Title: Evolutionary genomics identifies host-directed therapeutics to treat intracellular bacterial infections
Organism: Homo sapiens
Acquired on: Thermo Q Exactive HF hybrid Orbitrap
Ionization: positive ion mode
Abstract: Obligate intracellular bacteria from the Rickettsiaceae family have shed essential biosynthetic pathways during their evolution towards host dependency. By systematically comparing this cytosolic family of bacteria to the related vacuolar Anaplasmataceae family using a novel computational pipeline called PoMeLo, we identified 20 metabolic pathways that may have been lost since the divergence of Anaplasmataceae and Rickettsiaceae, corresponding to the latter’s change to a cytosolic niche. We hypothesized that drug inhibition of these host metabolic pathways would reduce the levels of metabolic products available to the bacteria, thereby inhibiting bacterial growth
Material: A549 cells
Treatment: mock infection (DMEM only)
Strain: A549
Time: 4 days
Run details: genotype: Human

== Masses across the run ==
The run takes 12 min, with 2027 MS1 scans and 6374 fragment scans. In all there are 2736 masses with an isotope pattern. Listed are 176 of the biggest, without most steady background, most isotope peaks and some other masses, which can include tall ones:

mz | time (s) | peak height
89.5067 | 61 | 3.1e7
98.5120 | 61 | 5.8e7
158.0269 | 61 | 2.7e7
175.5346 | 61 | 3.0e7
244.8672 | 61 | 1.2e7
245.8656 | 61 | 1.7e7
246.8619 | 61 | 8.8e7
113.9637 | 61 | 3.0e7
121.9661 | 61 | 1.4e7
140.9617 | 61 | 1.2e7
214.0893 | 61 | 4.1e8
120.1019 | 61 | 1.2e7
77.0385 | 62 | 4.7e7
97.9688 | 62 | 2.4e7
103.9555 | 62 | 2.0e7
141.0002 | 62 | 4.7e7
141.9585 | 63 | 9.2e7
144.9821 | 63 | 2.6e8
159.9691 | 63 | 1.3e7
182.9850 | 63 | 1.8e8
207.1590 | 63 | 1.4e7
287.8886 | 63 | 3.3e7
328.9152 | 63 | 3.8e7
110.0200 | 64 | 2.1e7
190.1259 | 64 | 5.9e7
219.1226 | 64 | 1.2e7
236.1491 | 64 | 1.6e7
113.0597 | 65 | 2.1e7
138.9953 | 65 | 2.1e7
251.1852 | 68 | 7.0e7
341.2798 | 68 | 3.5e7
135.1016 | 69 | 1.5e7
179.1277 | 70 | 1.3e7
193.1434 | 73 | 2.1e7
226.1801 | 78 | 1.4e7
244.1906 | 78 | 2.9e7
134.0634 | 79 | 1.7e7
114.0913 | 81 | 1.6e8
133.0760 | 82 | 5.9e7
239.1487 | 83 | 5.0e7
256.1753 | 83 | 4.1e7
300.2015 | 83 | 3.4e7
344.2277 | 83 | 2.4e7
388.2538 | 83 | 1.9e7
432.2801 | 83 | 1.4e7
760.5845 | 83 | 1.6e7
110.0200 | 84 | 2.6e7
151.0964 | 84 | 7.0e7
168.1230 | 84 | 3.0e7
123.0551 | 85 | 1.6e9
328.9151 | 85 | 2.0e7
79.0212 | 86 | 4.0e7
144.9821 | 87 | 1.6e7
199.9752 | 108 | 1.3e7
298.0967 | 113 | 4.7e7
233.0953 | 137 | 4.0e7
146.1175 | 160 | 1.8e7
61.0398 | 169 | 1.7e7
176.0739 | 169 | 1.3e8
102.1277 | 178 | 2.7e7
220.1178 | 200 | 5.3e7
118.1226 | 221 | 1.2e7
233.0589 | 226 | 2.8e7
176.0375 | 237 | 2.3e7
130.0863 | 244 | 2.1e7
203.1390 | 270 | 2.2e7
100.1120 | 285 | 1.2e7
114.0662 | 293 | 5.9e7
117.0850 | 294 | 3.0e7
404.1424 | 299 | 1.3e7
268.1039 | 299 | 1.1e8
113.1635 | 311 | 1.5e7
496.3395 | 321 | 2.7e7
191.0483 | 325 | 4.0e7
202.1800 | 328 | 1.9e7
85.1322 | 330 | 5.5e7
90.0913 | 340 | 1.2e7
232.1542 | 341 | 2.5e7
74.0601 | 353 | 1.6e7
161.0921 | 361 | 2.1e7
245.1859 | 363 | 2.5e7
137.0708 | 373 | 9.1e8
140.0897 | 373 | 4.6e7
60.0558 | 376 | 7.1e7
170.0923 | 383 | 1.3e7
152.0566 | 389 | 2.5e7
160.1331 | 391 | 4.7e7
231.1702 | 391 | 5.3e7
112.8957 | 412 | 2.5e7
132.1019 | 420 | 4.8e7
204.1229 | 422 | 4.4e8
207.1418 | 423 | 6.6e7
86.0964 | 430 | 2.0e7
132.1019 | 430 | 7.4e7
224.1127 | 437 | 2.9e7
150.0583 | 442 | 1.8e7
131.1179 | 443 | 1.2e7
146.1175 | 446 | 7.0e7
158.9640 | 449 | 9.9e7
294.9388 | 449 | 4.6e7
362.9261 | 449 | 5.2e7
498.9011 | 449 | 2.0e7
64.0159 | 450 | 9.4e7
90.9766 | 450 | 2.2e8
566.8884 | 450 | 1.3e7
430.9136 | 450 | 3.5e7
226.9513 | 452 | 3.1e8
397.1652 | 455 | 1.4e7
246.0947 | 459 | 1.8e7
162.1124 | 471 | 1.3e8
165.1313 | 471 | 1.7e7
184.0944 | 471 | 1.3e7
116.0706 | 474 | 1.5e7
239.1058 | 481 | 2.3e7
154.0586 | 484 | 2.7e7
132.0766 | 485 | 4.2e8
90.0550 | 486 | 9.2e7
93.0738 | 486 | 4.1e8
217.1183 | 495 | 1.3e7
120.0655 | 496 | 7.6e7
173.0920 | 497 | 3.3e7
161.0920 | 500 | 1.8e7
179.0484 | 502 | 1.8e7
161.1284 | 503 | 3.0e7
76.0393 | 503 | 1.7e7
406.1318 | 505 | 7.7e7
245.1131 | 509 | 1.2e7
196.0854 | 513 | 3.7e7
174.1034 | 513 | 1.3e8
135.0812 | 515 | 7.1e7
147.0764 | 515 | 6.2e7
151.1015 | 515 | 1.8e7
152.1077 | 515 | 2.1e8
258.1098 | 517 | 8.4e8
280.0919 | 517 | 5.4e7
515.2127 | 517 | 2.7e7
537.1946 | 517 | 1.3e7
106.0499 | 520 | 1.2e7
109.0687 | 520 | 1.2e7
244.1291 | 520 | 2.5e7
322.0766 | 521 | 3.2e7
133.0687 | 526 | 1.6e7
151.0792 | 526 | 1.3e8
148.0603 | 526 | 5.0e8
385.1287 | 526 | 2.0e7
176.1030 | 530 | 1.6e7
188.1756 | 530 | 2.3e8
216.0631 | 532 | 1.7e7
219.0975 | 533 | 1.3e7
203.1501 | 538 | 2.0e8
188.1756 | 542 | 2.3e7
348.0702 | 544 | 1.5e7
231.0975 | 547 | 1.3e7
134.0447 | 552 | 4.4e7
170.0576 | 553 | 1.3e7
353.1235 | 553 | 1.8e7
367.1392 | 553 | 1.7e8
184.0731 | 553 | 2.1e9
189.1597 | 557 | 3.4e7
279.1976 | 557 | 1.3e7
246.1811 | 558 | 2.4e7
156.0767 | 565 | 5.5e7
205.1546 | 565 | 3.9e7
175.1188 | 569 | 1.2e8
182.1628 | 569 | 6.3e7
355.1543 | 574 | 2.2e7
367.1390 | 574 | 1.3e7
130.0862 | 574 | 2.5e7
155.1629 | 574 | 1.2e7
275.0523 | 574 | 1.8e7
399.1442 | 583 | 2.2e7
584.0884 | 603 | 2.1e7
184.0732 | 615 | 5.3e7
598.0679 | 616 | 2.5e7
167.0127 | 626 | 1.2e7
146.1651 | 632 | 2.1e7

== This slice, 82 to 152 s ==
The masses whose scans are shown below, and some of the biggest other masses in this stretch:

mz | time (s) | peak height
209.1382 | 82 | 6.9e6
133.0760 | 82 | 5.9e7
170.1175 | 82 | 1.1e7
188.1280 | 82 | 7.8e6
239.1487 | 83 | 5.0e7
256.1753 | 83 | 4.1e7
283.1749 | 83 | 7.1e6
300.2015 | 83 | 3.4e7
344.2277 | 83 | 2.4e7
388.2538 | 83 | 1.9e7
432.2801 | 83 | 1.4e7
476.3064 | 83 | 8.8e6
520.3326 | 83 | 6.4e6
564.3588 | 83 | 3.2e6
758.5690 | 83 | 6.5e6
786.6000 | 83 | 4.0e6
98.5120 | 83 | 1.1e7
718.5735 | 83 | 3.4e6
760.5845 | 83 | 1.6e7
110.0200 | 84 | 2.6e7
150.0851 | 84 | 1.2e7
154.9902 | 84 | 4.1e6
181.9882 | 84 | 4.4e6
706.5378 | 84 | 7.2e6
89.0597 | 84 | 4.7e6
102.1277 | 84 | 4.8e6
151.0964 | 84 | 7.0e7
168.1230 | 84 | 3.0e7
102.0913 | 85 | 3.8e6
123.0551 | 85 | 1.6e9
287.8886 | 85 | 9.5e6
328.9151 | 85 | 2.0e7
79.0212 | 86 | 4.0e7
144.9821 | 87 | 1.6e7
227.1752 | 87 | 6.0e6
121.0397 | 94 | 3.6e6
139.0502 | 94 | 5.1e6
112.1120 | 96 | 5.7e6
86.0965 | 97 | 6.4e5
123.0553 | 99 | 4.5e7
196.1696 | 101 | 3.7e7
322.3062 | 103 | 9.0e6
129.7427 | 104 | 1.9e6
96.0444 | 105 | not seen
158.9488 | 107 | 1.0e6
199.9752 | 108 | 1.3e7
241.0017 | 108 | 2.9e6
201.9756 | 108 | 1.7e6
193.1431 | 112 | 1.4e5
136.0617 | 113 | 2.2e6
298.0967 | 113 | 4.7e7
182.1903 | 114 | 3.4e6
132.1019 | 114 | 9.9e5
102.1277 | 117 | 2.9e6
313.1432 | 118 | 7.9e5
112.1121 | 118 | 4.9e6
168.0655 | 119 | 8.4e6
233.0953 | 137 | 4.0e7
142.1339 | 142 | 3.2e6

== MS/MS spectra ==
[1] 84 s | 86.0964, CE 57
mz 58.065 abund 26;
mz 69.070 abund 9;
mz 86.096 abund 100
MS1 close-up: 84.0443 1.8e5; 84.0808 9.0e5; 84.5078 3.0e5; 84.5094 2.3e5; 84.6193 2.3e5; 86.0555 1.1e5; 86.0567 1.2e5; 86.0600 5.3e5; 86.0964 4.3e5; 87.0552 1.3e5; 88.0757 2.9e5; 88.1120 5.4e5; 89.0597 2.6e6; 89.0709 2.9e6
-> Likely formula C5H11N ([M+H]+, ion C5H12N+). The spectrum may be mixed.
Peak formulas, by exact mass: 86.096: precursor; 69.070: C5H9+ (loss of NH3); 58.065: C3H8N+ (loss of C2H4)
Possible structures for C5H11N [M+H]+ (probability): 0.18 Piperidine, C1CCNCC1; 0.82 not listed

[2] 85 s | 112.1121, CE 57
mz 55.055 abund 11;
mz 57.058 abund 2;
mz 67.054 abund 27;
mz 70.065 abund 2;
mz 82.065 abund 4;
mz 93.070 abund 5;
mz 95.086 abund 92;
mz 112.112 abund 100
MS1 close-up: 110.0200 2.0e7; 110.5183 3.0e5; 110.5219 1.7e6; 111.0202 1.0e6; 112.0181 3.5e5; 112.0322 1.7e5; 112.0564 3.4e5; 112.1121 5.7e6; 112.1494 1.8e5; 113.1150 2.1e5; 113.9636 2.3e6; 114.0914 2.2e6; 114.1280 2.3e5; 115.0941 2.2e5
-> Ion formula C7H14N+; adduct and structure open.
Peak formulas, by exact mass: 112.112: precursor; 95.086: C7H11+ (loss of NH3); 82.065: C5H8N+ (loss of C2H6); 67.054: C5H7+ (loss of C2H7N); 55.055: C4H7+ (loss of C3H7N)

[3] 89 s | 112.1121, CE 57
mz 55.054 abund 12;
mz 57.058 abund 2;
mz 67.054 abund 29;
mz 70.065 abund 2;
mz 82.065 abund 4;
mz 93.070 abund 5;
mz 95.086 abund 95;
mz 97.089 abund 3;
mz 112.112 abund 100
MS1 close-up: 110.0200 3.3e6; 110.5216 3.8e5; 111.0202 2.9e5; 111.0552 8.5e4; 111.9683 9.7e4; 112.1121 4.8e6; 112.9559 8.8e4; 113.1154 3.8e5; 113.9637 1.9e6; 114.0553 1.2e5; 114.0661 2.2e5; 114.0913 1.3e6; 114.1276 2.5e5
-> Ion formula C7H14N+; adduct and structure open.
Peak formulas, by exact mass: 112.112: precursor; 95.086: C7H11+ (loss of NH3); 67.054: C5H7+ (loss of C2H7N); 55.054: C4H7+ (loss of C3H7N)

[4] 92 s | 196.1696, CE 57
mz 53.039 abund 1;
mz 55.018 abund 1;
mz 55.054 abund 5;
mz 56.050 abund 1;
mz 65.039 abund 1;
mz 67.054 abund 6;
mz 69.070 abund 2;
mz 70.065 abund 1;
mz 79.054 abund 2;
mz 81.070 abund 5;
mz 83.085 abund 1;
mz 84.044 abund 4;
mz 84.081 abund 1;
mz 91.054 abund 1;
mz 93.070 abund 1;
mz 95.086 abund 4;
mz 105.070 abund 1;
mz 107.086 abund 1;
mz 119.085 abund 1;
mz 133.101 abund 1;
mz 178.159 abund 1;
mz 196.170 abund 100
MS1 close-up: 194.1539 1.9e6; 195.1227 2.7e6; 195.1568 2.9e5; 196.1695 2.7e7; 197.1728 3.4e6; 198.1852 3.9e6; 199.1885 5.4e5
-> Ion formula C12H22NO+; adduct and structure open.
Peak formulas, by exact mass: 196.170: precursor; 178.159: C12H20N+ (loss of H2O); 133.101: C10H13+; 119.085: C9H11+; 107.086: C8H11+ (loss of C4H11NO); 105.070: C8H9+; 95.086: C7H11+ (loss of C5H11NO); 93.070: C7H9+ (loss of C5H13NO); 91.054: C7H7+; 84.081: C5H10N+ (loss of C7H12O); 84.044: C4H6NO+ (loss of C8H16); 83.085: C6H11+ (loss of C6H11NO); 81.070: C6H9+ (loss of C6H13NO); 79.054: C6H7+ (loss of C6H15NO); 70.065: C4H8N+ (loss of C8H14O); 69.070: C5H9+ (loss of C7H13NO); 67.054: C5H7+ (loss of C7H15NO); 65.039: C5H5+ (loss of C7H17NO); 56.050: C3H6N+ (loss of C9H16O); 55.054: C4H7+ (loss of C8H15NO); 55.018: C3H3O+ (loss of C9H19N); 53.039: C4H5+ (loss of C8H17NO)

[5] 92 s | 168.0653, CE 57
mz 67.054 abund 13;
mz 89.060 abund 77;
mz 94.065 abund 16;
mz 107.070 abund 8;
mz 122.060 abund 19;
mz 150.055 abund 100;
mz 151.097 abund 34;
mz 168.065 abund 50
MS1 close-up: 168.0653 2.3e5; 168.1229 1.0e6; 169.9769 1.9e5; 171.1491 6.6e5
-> Likely formula C8H9NO3 ([M+H]+, ion C8H10NO3+). Class: Pyridines and derivatives.
Peak formulas, by exact mass: 168.065: precursor; 150.055: C8H8NO2+ (loss of H2O); 122.060: C7H8NO+ (loss of CH2O2); 94.065: C6H8N+ (loss of C2H2O3); 67.054: C5H7+ (loss of C3H3NO3)
Possible structures for C8H9NO3 [M+H]+ (probability): 0.35 Pyridoxal, Cc1ncc(CO)c(C=O)c1O; 0.03 O=C1NC(=O)C2C(O)C=CCC12; 0.62 not listed

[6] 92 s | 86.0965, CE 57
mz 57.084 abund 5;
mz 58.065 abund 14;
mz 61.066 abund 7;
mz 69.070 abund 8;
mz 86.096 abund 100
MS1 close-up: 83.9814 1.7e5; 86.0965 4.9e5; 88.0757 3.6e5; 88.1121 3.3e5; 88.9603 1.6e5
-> Ion formula C5H12N+; adduct and structure open.
Peak formulas, by exact mass: 86.096: precursor; 69.070: C5H9+ (loss of NH3); 58.065: C3H8N+ (loss of C2H4)
Possible structures for C5H11N [M+H]+ (probability): 0.06 2-ethyl-2-methylaziridine, CCC1(C)CN1; 0.04 2-ethyl-3-methylaziridine, CCC1NC1C; 0.90 not listed

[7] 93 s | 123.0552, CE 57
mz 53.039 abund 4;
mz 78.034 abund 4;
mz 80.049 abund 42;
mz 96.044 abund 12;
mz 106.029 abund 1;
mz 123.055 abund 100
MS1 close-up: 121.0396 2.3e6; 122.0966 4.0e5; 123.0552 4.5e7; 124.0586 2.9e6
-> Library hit: Nicotinamide; C6H6N2O; [M+H]+; NC(=O)c1cccnc1. (Organoheterocyclic compounds / Pyridines and derivatives).
Peak formulas, by exact mass: 123.055: precursor; 106.029: C6H4NO+ (loss of NH3); 96.044: C5H6NO+ (loss of HCN); 80.049: C5H6N+ (loss of HNCO); 78.034: C5H4N+ (loss of CH3NO); 53.039: C4H5+ (loss of C2H2N2O)

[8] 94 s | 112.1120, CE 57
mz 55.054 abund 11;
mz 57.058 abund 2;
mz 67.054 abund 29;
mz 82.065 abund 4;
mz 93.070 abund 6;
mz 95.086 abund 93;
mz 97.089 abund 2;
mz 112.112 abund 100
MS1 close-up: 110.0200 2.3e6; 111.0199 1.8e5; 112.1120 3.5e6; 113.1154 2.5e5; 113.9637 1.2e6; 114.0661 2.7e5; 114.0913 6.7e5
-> Ion formula C7H14N+; adduct and structure open.
Peak formulas, by exact mass: 112.112: precursor; 95.086: C7H11+ (loss of NH3); 67.054: C5H7+ (loss of C2H7N); 55.054: C4H7+ (loss of C3H7N)

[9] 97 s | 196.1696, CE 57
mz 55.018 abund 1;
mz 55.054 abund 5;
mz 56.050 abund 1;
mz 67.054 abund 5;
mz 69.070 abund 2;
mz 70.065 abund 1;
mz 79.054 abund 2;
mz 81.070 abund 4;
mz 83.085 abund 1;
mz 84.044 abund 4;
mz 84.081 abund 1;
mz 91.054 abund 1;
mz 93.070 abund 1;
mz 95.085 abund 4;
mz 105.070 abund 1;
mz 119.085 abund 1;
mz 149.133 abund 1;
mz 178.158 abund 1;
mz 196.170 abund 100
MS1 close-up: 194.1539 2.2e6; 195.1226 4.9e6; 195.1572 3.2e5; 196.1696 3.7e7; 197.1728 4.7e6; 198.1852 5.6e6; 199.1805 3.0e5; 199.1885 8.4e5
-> Likely formula C12H21NO ([M+H]+, ion C12H22NO+).
Peak formulas, by exact mass: 196.170: precursor; 178.158: C12H20N+ (loss of H2O); 149.133: C11H17+ (loss of CH5NO); 119.085: C9H11+; 105.070: C8H9+; 95.085: C7H11+ (loss of C5H11NO); 93.070: C7H9+ (loss of C5H13NO); 91.054: C7H7+; 84.081: C5H10N+ (loss of C7H12O); 84.044: C4H6NO+ (loss of C8H16); 83.085: C6H11+ (loss of C6H11NO); 81.070: C6H9+ (loss of C6H13NO); 79.054: C6H7+ (loss of C6H15NO); 70.065: C4H8N+ (loss of C8H14O); 69.070: C5H9+ (loss of C7H13NO); 67.054: C5H7+ (loss of C7H15NO); 56.050: C3H6N+ (loss of C9H16O); 55.054: C4H7+ (loss of C8H15NO); 55.018: C3H3O+ (loss of C9H19N)
Possible structures for C12H21NO [M+H]+ (probability): 0.17 5-[(E)-oct-1-enyl]pyrrolidin-2-one, CCCCCCC=CC1CCC(=O)N1; 0.83 not listed

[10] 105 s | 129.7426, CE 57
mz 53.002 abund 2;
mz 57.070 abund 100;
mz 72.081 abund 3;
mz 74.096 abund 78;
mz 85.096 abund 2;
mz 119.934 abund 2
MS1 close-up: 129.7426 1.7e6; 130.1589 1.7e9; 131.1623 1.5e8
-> No formula scored well. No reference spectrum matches. The spectrum may be mixed.

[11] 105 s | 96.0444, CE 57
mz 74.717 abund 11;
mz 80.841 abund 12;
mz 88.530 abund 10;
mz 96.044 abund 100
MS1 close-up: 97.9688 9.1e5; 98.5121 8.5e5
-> Best ion formula, uncertain: C5H6NO+. May be an in-source fragment.

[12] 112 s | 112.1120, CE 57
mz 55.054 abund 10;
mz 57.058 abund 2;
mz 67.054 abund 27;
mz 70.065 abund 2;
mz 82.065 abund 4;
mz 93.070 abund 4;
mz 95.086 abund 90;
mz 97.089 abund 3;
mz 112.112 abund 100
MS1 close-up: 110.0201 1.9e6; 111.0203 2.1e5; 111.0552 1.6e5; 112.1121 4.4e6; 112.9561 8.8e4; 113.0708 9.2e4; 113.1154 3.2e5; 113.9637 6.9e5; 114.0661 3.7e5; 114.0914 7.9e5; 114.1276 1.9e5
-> Ion formula C7H14N+; adduct and structure open.
Peak formulas, by exact mass: 112.112: precursor; 95.086: C7H11+ (loss of NH3); 67.054: C5H7+ (loss of C2H7N); 55.054: C4H7+ (loss of C3H7N)

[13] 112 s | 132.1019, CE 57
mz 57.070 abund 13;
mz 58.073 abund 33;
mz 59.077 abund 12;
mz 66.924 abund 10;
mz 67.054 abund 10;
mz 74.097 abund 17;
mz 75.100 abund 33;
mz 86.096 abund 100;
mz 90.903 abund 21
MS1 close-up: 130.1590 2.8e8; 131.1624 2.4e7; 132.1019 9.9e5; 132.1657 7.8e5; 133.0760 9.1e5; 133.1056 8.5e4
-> Likely formula C6H13NO2 ([M+H]+, ion C6H14NO2+). Class: Carboxylic acids and derivatives.
Peak formulas, by exact mass: 86.096: C5H12N+ (loss of CH2O2); 74.097: C4H12N+ (loss of C2H2O2); 67.054: C5H7+; 57.070: C4H9+ (loss of C2H5NO2)

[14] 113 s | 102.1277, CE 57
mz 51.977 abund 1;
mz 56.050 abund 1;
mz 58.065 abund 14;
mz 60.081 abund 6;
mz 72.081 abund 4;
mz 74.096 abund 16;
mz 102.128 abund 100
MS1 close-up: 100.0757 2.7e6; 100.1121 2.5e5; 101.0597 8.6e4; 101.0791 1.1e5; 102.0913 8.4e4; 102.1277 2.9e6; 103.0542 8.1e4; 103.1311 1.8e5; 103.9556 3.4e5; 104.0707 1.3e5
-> Ion formula C6H16N+; adduct and structure open. Class: Organonitrogen compounds.
Peak formulas, by exact mass: 102.128: precursor; 74.096: C4H12N+ (loss of C2H4); 72.081: C4H10N+ (loss of C2H6); 60.081: C3H10N+ (loss of C3H6); 58.065: C3H8N+ (loss of C3H8)

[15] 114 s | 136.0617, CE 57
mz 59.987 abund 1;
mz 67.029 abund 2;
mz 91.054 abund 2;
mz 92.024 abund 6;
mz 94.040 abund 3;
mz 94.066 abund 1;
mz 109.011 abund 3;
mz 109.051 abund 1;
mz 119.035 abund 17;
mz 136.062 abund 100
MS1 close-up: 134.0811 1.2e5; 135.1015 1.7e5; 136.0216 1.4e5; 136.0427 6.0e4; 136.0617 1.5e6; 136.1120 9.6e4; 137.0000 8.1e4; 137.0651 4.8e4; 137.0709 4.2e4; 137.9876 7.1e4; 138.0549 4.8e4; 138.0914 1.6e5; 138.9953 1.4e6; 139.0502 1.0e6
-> Ion formula C5H6N5+; adduct and structure open. Class: Imidazopyrimidines. May be an in-source fragment.
Peak formulas, by exact mass: 136.062: precursor; 119.035: C5H3N4+ (loss of NH3); 109.051: C4H5N4+ (loss of HCN); 94.040: C4H4N3+ (loss of CH2N2); 92.024: C4H2N3+ (loss of CH4N2); 67.029: C3H3N2+ (loss of C2H3N3)

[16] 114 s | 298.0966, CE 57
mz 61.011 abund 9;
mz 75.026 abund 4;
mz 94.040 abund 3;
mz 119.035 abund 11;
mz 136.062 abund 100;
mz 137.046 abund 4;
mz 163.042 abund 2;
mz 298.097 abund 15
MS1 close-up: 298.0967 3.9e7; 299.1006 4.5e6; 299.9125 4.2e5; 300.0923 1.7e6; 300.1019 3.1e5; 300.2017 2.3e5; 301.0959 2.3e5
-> 5'-methylthioadenosine, C11H15N5O3S, [M+H]+, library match (level 2). SMILES CSCC1OC(n2cnc3c(N)ncnc32)C(O)C1O. Compound class: 5-deoxyribonucleosides.
Peak formulas, by exact mass: 298.097: precursor; 137.046: C5H5N4O+ (loss of C6H11NO2S); 136.062: C5H6N5+ protonated adenine; 119.035: C5H3N4+ (loss of C6H13NO3S); 94.040: C4H4N3+; 75.026: C3H7S+; 61.011: C2H5S+

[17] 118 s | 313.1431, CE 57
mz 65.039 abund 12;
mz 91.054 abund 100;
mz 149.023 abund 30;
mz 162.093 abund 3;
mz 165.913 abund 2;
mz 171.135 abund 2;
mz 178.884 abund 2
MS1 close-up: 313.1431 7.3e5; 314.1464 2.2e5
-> Ion formula C19H21O4+; adduct and structure open. Class: Benzene and substituted derivatives.
Peak formulas, by exact mass: 149.023: C8H5O3+ (loss of C11H16O); 91.054: C7H7+; 65.039: C5H5+

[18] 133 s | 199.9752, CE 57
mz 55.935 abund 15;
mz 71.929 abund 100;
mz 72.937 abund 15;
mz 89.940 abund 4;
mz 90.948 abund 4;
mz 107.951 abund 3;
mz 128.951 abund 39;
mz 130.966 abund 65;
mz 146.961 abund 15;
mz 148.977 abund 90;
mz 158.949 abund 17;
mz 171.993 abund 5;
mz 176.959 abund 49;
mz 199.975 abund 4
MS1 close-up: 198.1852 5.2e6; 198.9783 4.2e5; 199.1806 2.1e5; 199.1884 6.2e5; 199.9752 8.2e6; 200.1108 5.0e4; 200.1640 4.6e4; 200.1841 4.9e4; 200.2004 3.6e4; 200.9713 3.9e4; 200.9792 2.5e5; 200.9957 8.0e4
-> Reads as inorganic or metal-containing ion.

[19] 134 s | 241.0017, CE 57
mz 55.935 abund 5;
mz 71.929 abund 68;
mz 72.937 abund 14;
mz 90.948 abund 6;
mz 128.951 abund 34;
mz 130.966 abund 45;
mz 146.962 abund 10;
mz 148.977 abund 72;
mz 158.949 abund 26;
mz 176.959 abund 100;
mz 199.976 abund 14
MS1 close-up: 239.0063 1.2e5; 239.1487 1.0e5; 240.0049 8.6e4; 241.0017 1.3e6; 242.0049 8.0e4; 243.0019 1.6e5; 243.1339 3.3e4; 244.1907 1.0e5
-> Reads as inorganic or metal-containing ion.

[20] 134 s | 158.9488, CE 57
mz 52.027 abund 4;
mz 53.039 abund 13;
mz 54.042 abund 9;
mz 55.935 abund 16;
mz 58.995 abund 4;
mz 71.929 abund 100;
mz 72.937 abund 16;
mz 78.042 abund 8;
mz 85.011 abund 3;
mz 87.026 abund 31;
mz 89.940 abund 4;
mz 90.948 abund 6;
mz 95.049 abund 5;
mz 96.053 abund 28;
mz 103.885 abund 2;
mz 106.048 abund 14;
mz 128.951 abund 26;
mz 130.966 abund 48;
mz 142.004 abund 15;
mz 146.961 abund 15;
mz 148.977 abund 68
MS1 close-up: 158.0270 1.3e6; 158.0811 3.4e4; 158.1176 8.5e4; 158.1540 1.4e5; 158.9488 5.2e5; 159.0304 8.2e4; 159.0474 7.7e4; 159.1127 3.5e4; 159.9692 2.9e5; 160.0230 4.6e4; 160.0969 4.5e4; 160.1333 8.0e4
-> Reads as inorganic or metal-containing ion.

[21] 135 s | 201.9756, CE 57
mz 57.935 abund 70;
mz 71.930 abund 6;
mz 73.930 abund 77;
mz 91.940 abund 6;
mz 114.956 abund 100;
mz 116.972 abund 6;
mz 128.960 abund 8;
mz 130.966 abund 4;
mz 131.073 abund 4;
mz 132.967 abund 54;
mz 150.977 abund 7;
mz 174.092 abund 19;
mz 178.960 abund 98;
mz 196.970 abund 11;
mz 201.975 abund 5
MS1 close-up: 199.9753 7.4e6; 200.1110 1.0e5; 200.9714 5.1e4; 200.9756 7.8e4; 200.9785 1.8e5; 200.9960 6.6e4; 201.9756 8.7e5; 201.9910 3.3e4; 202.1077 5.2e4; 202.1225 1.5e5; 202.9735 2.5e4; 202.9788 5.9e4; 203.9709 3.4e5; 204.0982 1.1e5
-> Reads as inorganic or metal-containing ion.

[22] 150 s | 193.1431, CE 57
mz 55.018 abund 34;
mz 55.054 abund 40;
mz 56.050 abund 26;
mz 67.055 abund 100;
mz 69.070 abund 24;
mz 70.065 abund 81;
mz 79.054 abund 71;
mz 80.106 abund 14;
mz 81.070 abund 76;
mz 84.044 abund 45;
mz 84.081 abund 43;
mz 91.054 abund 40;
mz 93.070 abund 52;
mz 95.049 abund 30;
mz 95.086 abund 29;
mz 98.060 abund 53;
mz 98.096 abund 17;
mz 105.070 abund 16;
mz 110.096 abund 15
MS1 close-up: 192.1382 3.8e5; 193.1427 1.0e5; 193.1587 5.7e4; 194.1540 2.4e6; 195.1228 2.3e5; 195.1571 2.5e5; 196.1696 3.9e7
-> Small ions: 110.096 C7H12N+, 84.081 C5H10N+, 70.065 C4H8N+, 56.050 C3H6N+. Possible markers: 84.081 (lysine or pipecolate immonium), 70.065 (proline immonium). No formula scored well. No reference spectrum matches.

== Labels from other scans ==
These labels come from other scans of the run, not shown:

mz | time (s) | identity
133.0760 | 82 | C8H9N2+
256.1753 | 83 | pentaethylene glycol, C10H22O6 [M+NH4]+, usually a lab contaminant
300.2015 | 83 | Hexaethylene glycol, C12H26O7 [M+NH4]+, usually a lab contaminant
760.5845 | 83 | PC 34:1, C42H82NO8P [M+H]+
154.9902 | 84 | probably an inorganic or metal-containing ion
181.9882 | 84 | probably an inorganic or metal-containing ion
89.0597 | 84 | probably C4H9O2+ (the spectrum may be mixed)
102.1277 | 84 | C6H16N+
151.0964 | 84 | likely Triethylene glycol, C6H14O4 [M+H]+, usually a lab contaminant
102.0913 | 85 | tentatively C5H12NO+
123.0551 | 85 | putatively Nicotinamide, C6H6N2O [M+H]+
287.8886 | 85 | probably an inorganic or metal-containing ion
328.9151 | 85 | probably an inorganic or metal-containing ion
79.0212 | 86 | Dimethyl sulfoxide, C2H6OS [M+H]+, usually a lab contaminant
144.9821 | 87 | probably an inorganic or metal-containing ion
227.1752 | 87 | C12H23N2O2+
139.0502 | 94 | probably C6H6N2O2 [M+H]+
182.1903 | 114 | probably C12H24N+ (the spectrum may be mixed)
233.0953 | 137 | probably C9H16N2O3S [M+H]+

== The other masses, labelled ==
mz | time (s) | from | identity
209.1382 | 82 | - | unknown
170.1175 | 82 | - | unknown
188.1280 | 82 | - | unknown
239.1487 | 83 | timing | probably [M+H]+ of the molecule that gives 256.1753 (pentaethylene glycol), usually a lab contaminant
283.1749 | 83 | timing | probably [M+H]+ of the molecule that gives 300.2015 (Hexaethylene glycol), usually a lab contaminant
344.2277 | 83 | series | likely a PEG-type polymer or detergent, one of a series 44.026 Da apart in neutral mass
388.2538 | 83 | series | likely a PEG-type polymer or detergent, one of a series 44.026 Da apart in neutral mass
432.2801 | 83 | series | likely a PEG-type polymer or detergent, one of a series 44.026 Da apart in neutral mass
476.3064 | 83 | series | likely a PEG-type polymer or detergent, one of a series 44.026 Da apart in neutral mass
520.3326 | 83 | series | likely a PEG-type polymer or detergent, one of a series 44.026 Da apart in neutral mass
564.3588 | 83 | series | likely a PEG-type polymer or detergent, one of a series 44.026 Da apart in neutral mass
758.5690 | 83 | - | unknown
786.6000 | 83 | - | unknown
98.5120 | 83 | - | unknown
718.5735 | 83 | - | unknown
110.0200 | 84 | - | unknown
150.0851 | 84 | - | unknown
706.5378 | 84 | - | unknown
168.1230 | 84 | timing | probably [M+NH4]+ of the molecule that gives 151.0964 (likely Triethylene glycol), usually a lab contaminant
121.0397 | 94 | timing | probably [M+H-H2O]+ of the molecule that gives 139.0502 (C6H6N2O2)
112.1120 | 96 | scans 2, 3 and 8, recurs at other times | C7H14N+ (perhaps background, or a peak's tail)
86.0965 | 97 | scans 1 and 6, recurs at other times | probably C5H11N [M+H]+ (the spectrum may be mixed) (perhaps background, or a peak's tail)
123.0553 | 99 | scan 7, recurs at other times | putatively Nicotinamide, C6H6N2O [M+H]+ (perhaps background, or a peak's tail)
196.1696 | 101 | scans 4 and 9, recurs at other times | probably C12H21NO [M+H]+ (perhaps background, or a peak's tail)
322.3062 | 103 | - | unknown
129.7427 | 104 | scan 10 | unknown
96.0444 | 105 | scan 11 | tentatively C5H6NO+ (not in the survey scan, so doubtful)
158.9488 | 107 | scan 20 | probably an inorganic or metal-containing ion
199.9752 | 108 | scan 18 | probably an inorganic or metal-containing ion
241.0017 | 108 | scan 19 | probably an inorganic or metal-containing ion
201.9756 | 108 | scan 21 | probably an inorganic or metal-containing ion
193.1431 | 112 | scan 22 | unknown
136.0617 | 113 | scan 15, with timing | C5H6N5+, probably an in-source fragment of the molecule that gives 298.0967 (putatively 5'-methylthioadenosine)
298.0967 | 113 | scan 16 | putatively 5'-methylthioadenosine, C11H15N5O3S [M+H]+
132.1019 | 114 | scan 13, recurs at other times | probably C6H13NO2 [M+H]+ (perhaps background, or a peak's tail)
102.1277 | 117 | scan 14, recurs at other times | C6H16N+ (perhaps background, or a peak's tail)
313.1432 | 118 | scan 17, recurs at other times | C19H21O4+ (perhaps background, or a peak's tail)
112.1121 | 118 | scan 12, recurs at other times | C7H14N+ (perhaps background, or a peak's tail)
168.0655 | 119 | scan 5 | probably C8H9NO3 [M+H]+
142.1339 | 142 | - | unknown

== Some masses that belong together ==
- At 83 s, 2 masses probably come from one molecule, pentaethylene glycol (C10H22O6), usually a lab contaminant: 256.1753 [M+NH4]+ and 239.1487 [M+H]+.
- At 83 s, 2 masses probably come from one molecule, Hexaethylene glycol (C12H26O7), usually a lab contaminant: 300.2015 [M+NH4]+ and 283.1749 [M+H]+.
- At 84 s, 2 masses probably come from one molecule, likely Triethylene glycol (C6H14O4), usually a lab contaminant: 151.0964 [M+H]+ and 168.1230 [M+NH4]+.
- At 94 s, 2 masses probably come from one molecule, C6H6N2O2: 139.0502 [M+H]+ and 121.0397 [M+H-H2O]+.
- At 113 s, 2 masses probably come from one molecule, putatively 5'-methylthioadenosine (C11H15N5O3S): 298.0967 [M+H]+ and 136.0617 fragment.